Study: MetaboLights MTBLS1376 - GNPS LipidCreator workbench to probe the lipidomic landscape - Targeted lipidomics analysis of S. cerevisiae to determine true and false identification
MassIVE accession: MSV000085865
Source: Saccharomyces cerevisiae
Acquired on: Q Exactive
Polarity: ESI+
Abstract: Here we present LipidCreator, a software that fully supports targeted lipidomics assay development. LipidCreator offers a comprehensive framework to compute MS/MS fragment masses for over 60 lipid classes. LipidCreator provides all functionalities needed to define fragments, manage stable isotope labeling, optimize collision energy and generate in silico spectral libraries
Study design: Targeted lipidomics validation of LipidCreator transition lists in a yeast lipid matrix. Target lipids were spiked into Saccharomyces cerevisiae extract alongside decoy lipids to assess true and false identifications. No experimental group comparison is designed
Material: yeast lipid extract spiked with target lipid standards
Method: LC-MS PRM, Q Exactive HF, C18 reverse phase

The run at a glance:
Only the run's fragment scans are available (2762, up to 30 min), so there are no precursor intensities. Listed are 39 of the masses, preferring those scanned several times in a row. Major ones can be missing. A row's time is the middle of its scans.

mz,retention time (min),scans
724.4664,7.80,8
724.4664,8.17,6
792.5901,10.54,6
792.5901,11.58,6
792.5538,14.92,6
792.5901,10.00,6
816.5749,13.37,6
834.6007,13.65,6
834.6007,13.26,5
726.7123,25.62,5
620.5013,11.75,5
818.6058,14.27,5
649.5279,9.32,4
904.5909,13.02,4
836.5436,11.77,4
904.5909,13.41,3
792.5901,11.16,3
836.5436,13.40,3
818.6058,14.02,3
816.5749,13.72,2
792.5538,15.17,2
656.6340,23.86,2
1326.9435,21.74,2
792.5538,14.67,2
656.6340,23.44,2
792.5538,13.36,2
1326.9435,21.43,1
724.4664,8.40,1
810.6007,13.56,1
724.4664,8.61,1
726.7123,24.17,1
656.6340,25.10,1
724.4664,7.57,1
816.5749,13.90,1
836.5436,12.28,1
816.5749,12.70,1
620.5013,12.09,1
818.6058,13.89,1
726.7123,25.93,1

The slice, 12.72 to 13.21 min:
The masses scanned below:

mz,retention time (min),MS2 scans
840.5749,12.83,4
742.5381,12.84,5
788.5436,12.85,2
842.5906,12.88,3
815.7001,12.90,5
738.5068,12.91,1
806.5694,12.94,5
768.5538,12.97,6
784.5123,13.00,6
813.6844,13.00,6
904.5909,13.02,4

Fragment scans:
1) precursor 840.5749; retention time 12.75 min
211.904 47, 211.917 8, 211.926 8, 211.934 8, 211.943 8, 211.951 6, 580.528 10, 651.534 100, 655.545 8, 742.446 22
PG 40:6, C46H79O10P, [M+NH4]+; phosphatidylglycerol (or its isomer BMP) by its class-specific fragments.

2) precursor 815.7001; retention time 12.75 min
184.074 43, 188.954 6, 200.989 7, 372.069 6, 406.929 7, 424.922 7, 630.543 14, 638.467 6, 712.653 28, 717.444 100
The ion is C47H96N2O6P+. Much of the strong signal is not assigned to this ion.

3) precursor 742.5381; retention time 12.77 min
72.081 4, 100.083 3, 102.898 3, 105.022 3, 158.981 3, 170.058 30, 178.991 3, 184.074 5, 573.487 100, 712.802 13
C41H77NO8P+; most likely C41H76NO8P as [M+H]+. No structure assigned. (p = 0.96). Class: Glycerophospholipids.
Fragment ions: 573.487: C37H65O4+ (loss of C4H12NO4P); 184.074: C5H15NO4P+; 170.058: C4H13NO4P+
Chance of each structure for C41H76NO8P [M+H]+: CCCCCC=CCC=CCC=CCCCCC(=O)OCC(COP(=O)(O)OCCN(C)C)OC(=O)CCCCCCCCCCCCCCC (9%); CCCCCC=CCC=CCCCCCCCC(=O)OC(COC(=O)CCCCCCCC=CCCCCCC)COP(=O)(O)OCCN(C)C (6%); CCCCC=CCCCCCCCC(=O)OC(COC(=O)CCCCCCCCCC=CCC=CCCCCC)COP(=O)(O)OCCN(C)C (3%); something else (82%)

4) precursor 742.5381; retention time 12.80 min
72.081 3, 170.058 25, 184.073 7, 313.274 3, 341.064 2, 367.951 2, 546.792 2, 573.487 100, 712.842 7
C41H77NO8P+; most likely C41H76NO8P as [M+H]+. No structure assigned. (p = 0.98). Class: Glycerophospholipids.
Fragment ions: 573.487: C37H65O4+ (loss of C4H12NO4P); 184.073: C5H15NO4P+; 170.058: C4H13NO4P+
Chance of each structure for C41H76NO8P [M+H]+: CCCCCC=CCC=CCC=CCCCCC(=O)OCC(COP(=O)(O)OCCN(C)C)OC(=O)CCCCCCCCCCCCCCC (9%); CCCCCC=CCC=CCCCCCCCC(=O)OC(COC(=O)CCCCCCCC=CCCCCCC)COP(=O)(O)OCCN(C)C (6%); CCCCC=CCCCCCCCC(=O)OC(COC(=O)CCCCCCCCCC=CCC=CCCCCC)COP(=O)(O)OCCN(C)C (3%); something else (82%)

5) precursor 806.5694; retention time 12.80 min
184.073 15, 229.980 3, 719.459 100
Best ion formula, uncertain: C46H81NO8P+.

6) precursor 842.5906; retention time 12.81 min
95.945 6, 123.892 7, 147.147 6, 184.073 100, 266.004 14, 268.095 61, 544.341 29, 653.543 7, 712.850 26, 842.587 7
A weak lead: PC 38:4;O2, C46H84NO10P, [M+H]+. (p = 0.70).
Fragment ions: 842.587: precursor; 544.341: C28H51NO7P+; 268.095: C9H19NO6P+; 184.073: C5H15NO4P+

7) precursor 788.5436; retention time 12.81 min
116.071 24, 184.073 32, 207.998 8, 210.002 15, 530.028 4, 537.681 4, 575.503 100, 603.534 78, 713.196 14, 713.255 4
Level 3: PS 36:2 | C42H78NO10P | [M+H]+.
Fragment ions: 603.534: C39H71O4+ (loss of C3H8NO6P); 575.503: C37H67O4+; 116.071: C5H10NO2+

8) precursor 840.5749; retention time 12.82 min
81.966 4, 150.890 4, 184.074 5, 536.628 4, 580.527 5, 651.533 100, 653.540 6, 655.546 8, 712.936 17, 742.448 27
Lipid: PG 40:6 (C46H79O10P, [M+NH4]+).

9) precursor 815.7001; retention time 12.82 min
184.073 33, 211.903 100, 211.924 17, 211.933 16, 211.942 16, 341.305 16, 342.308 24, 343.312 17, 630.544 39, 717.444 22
The ion is C47H96N2O6P+. Much of the strong signal is not assigned to this ion.

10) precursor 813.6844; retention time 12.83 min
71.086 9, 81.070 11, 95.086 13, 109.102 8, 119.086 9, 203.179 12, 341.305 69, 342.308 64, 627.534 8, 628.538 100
Best ion formula, uncertain: C47H94N2O6P+. A better scan would help confirm this.

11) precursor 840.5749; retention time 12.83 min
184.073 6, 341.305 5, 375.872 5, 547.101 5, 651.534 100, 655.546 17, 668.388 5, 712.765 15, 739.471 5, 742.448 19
PG 40:6, C46H79O10P, [M+NH4]+; phosphatidylglycerol (or its isomer BMP) by its class-specific fragments.
Fragment ions: 341.305: C21H41O3+

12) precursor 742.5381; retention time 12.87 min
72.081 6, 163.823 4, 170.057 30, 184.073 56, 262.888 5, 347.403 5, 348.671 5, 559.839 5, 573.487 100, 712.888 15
The ion is C41H77NO8P+. (p = 0.99). Class: Glycerophospholipids.
Fragment ions: 573.487: C37H65O4+ (loss of C4H12NO4P); 184.073: C5H15NO4P+; 170.057: C4H13NO4P+; 72.081: C4H10N+

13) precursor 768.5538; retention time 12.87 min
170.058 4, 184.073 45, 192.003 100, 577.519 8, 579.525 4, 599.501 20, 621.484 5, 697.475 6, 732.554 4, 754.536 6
C43H79NO8P+; most likely C43H78NO8P as [M+H]+. No structure assigned. (p = 0.88).
Fragment ions: 621.484: C34H70O7P+ (loss of C9H9NO); 577.519: C37H69O4+ (loss of C6H10NO4P); 184.073: C5H15NO4P+

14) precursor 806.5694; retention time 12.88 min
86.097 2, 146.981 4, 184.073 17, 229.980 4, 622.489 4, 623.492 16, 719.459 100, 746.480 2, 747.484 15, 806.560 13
Best ion formula, uncertain: C46H81NO8P+.

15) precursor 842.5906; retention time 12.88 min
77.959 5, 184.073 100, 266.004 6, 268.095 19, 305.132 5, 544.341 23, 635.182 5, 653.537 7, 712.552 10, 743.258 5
Probably PC 38:4;O2, C46H84NO10P, as [M+H]+. (p = 0.70).
Fragment ions: 712.552: C44H74NO6+; 653.537: C39H73O7+ (loss of C7H12NO3P); 544.341: C28H51NO7P+; 305.132: C24H17+; 268.095: C9H19NO6P+; 184.073: C5H15NO4P+

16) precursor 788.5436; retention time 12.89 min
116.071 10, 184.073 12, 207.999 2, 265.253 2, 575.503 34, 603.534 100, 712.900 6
phosphatidylserine; PS 36:2; C42H78NO10P; [M+H]+.
Fragment ions: 603.534: C39H71O4+ (loss of C3H8NO6P); 575.503: C37H67O4+; 116.071: C5H10NO2+

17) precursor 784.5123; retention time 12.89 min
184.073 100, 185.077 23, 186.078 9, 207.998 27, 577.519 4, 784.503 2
A weak lead: PS 36:4, C42H74NO10P, [M+H]+. (p = 0.59).
Fragment ions: 184.073: C5H15NO4P+

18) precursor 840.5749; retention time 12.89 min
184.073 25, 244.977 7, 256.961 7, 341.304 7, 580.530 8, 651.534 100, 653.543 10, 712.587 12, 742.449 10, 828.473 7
The ion is C46H83NO10P+. (p = 0.95). Class: Glycerophospholipids.
Fragment ions: 712.587: C45H78NO5+ (loss of CH5O5P); 580.530: C36H70NO4+; 184.073: C5H15NO4P+

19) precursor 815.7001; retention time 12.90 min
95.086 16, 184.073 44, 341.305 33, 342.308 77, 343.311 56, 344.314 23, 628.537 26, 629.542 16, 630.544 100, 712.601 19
Best ion formula, uncertain: C47H96N2O6P+.

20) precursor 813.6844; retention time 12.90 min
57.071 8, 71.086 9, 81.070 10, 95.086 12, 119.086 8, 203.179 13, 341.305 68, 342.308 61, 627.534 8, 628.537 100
Low-mass fragments fit 119.086 C9H11+, 95.086 C7H11+, 81.070 C6H9+, 71.086 C5H11+. No formula scored well. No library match.

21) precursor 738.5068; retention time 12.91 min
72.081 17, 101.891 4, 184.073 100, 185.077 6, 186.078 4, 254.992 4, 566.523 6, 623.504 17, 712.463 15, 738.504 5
Best ion formula, uncertain: C41H73NO8P+. (p = 0.89). Class: Glycerophospholipids.
Fragment ions: 738.504: precursor; 623.504: C37H70NO4P+•; 184.073: C5H15NO4P+; 72.081: C4H10N+

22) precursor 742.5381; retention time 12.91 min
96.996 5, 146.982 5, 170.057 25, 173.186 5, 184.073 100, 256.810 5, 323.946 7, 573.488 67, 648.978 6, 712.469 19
C41H77NO8P+; most likely C41H76NO8P as [M+H]+. No structure assigned. (p = 0.93). Class: Glycerophospholipids. A better scan would help confirm this.
Fragment ions: 573.488: C37H65O4+ (loss of C4H12NO4P); 184.073: C5H15NO4P+; 170.057: C4H13NO4P+
Chance of each structure for C41H76NO8P [M+H]+: CCCCCC=CCC=CCCCCCCCC(=O)OCC(COP(=O)(O)OCCN(C)C)OC(=O)CCCCCCCC=CCCCCCC (7%); CCCCCC=CCC=CCCCCCCCC(=O)OC(COC(=O)CCCCCCCC=CCCCCCC)COP(=O)(O)OCCN(C)C (6%); something else (87%)

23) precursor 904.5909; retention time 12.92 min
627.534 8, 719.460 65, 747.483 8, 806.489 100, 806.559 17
Best ion formula, uncertain: C47H87NO13P+.

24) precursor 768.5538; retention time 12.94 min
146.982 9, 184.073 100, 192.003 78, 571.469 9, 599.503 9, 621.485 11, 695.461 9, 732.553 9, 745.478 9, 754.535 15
C43H79NO8P+; most likely C43H78NO8P as [M+H]+. No structure assigned. (p = 0.88).
Fragment ions: 621.485: C34H70O7P+ (loss of C9H9NO); 599.503: C39H67O4+ (loss of C4H12NO4P); 184.073: C5H15NO4P+

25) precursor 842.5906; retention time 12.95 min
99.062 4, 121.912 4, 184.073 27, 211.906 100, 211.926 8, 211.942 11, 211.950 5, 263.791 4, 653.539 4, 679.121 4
Best ion formula, uncertain: C46H85NO10P+. A better scan would help confirm this. Much of the strong signal is not assigned to this ion.

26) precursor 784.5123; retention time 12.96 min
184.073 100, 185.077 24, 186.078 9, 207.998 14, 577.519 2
A weak lead: PS 36:4, C42H74NO10P, [M+H]+. (p = 0.59).
Fragment ions: 184.073: C5H15NO4P+

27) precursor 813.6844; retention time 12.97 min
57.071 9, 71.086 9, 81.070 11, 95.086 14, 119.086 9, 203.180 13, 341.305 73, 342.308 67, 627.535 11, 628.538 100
Low-mass fragments fit 119.086 C9H11+, 95.086 C7H11+, 81.070 C6H9+. No formula scored well. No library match.

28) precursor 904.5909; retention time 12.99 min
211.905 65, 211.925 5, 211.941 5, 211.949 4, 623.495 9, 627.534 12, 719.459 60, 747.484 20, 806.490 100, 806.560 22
Best ion formula, uncertain: C47H87NO13P+.

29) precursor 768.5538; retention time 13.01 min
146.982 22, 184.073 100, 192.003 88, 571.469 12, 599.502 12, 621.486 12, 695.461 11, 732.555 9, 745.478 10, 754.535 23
C43H79NO8P+; most likely C43H78NO8P as [M+H]+. No structure assigned. (p = 0.87).
Fragment ions: 621.486: C34H70O7P+ (loss of C9H9NO); 184.073: C5H15NO4P+

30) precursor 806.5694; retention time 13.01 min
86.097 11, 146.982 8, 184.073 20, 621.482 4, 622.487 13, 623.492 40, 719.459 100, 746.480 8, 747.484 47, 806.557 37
Best ion formula, uncertain: C46H81NO8P+.

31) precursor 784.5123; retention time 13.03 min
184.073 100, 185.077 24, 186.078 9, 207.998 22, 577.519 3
A weak lead: PS 36:4, C42H74NO10P, [M+H]+. (p = 0.59).
Fragment ions: 184.073: C5H15NO4P+

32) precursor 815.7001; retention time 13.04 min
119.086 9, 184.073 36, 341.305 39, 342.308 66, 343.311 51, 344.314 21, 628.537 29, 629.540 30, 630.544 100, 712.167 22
Best ion formula, uncertain: C47H96N2O6P+.

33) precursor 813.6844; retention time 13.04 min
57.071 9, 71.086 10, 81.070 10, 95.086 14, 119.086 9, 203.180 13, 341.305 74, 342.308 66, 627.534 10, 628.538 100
Low-mass fragments fit 119.086 C9H11+, 95.086 C7H11+, 81.070 C6H9+. No formula scored well. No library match.

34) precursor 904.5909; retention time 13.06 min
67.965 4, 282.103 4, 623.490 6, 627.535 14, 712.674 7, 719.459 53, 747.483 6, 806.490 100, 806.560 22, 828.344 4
Best ion formula, uncertain: C47H87NO13P+.

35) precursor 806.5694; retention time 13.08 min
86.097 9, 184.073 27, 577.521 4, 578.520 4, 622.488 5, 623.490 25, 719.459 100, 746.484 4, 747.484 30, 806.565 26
Best ion formula, uncertain: C46H81NO8P+.

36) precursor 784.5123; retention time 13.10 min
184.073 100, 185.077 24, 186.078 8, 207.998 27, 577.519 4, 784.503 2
A weak lead: PS 36:4, C42H74NO10P, [M+H]+. (p = 0.59).
Fragment ions: 184.073: C5H15NO4P+

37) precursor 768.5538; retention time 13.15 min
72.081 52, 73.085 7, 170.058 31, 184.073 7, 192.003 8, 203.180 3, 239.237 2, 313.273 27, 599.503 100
The ion is C43H79NO8P+. (p = 0.99). Class: Glycerophospholipids.
Fragment ions: 599.503: C39H67O4+ (loss of C4H12NO4P); 313.273: C19H37O3+; 184.073: C5H15NO4P+; 170.058: C4H13NO4P+; 72.081: C4H10N+

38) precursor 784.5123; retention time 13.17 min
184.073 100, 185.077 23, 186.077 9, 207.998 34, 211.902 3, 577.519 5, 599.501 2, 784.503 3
A weak lead: PS 36:4, C42H74NO10P, [M+H]+. (p = 0.59).
Fragment ions: 577.519: C37H69O4+; 184.073: C5H15NO4P+

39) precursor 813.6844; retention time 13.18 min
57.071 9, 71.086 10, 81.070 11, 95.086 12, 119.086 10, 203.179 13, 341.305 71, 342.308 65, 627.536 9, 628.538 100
Low-mass fragments fit 119.086 C9H11+, 95.086 C7H11+, 81.070 C6H9+. No formula scored well. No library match.

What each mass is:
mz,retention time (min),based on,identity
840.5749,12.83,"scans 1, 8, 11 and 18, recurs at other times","PG 40:6 or its isomer BMP, C46H79O10P [M+NH4]+ (perhaps background, or a peak's tail)"
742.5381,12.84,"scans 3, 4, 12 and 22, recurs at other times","probably C41H76NO8P [M+H]+ (perhaps background, or a peak's tail)"
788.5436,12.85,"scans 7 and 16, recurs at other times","PS 36:2, C42H78NO10P [M+H]+ (perhaps background, or a peak's tail)"
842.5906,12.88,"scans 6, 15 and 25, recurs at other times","likely PC 38:4;O2, C46H84NO10P [M+H]+ (perhaps background, or a peak's tail)"
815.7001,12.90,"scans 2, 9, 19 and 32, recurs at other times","probably C47H96N2O6P+ (the spectrum may be mixed) (perhaps background, or a peak's tail)"
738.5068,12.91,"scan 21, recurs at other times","tentatively C41H73NO8P+ (perhaps background, or a peak's tail)"
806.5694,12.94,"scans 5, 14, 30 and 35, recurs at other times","tentatively C46H81NO8P+ (perhaps background, or a peak's tail)"
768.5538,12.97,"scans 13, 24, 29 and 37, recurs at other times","probably C43H78NO8P [M+H]+ (perhaps background, or a peak's tail)"
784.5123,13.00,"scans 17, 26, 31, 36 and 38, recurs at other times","tentatively PS 36:4, C42H74NO10P [M+H]+ (perhaps background, or a peak's tail)"
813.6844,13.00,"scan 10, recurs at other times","tentatively C47H94N2O6P+ (perhaps background, or a peak's tail)"
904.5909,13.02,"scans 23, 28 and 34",tentatively C47H87NO13P+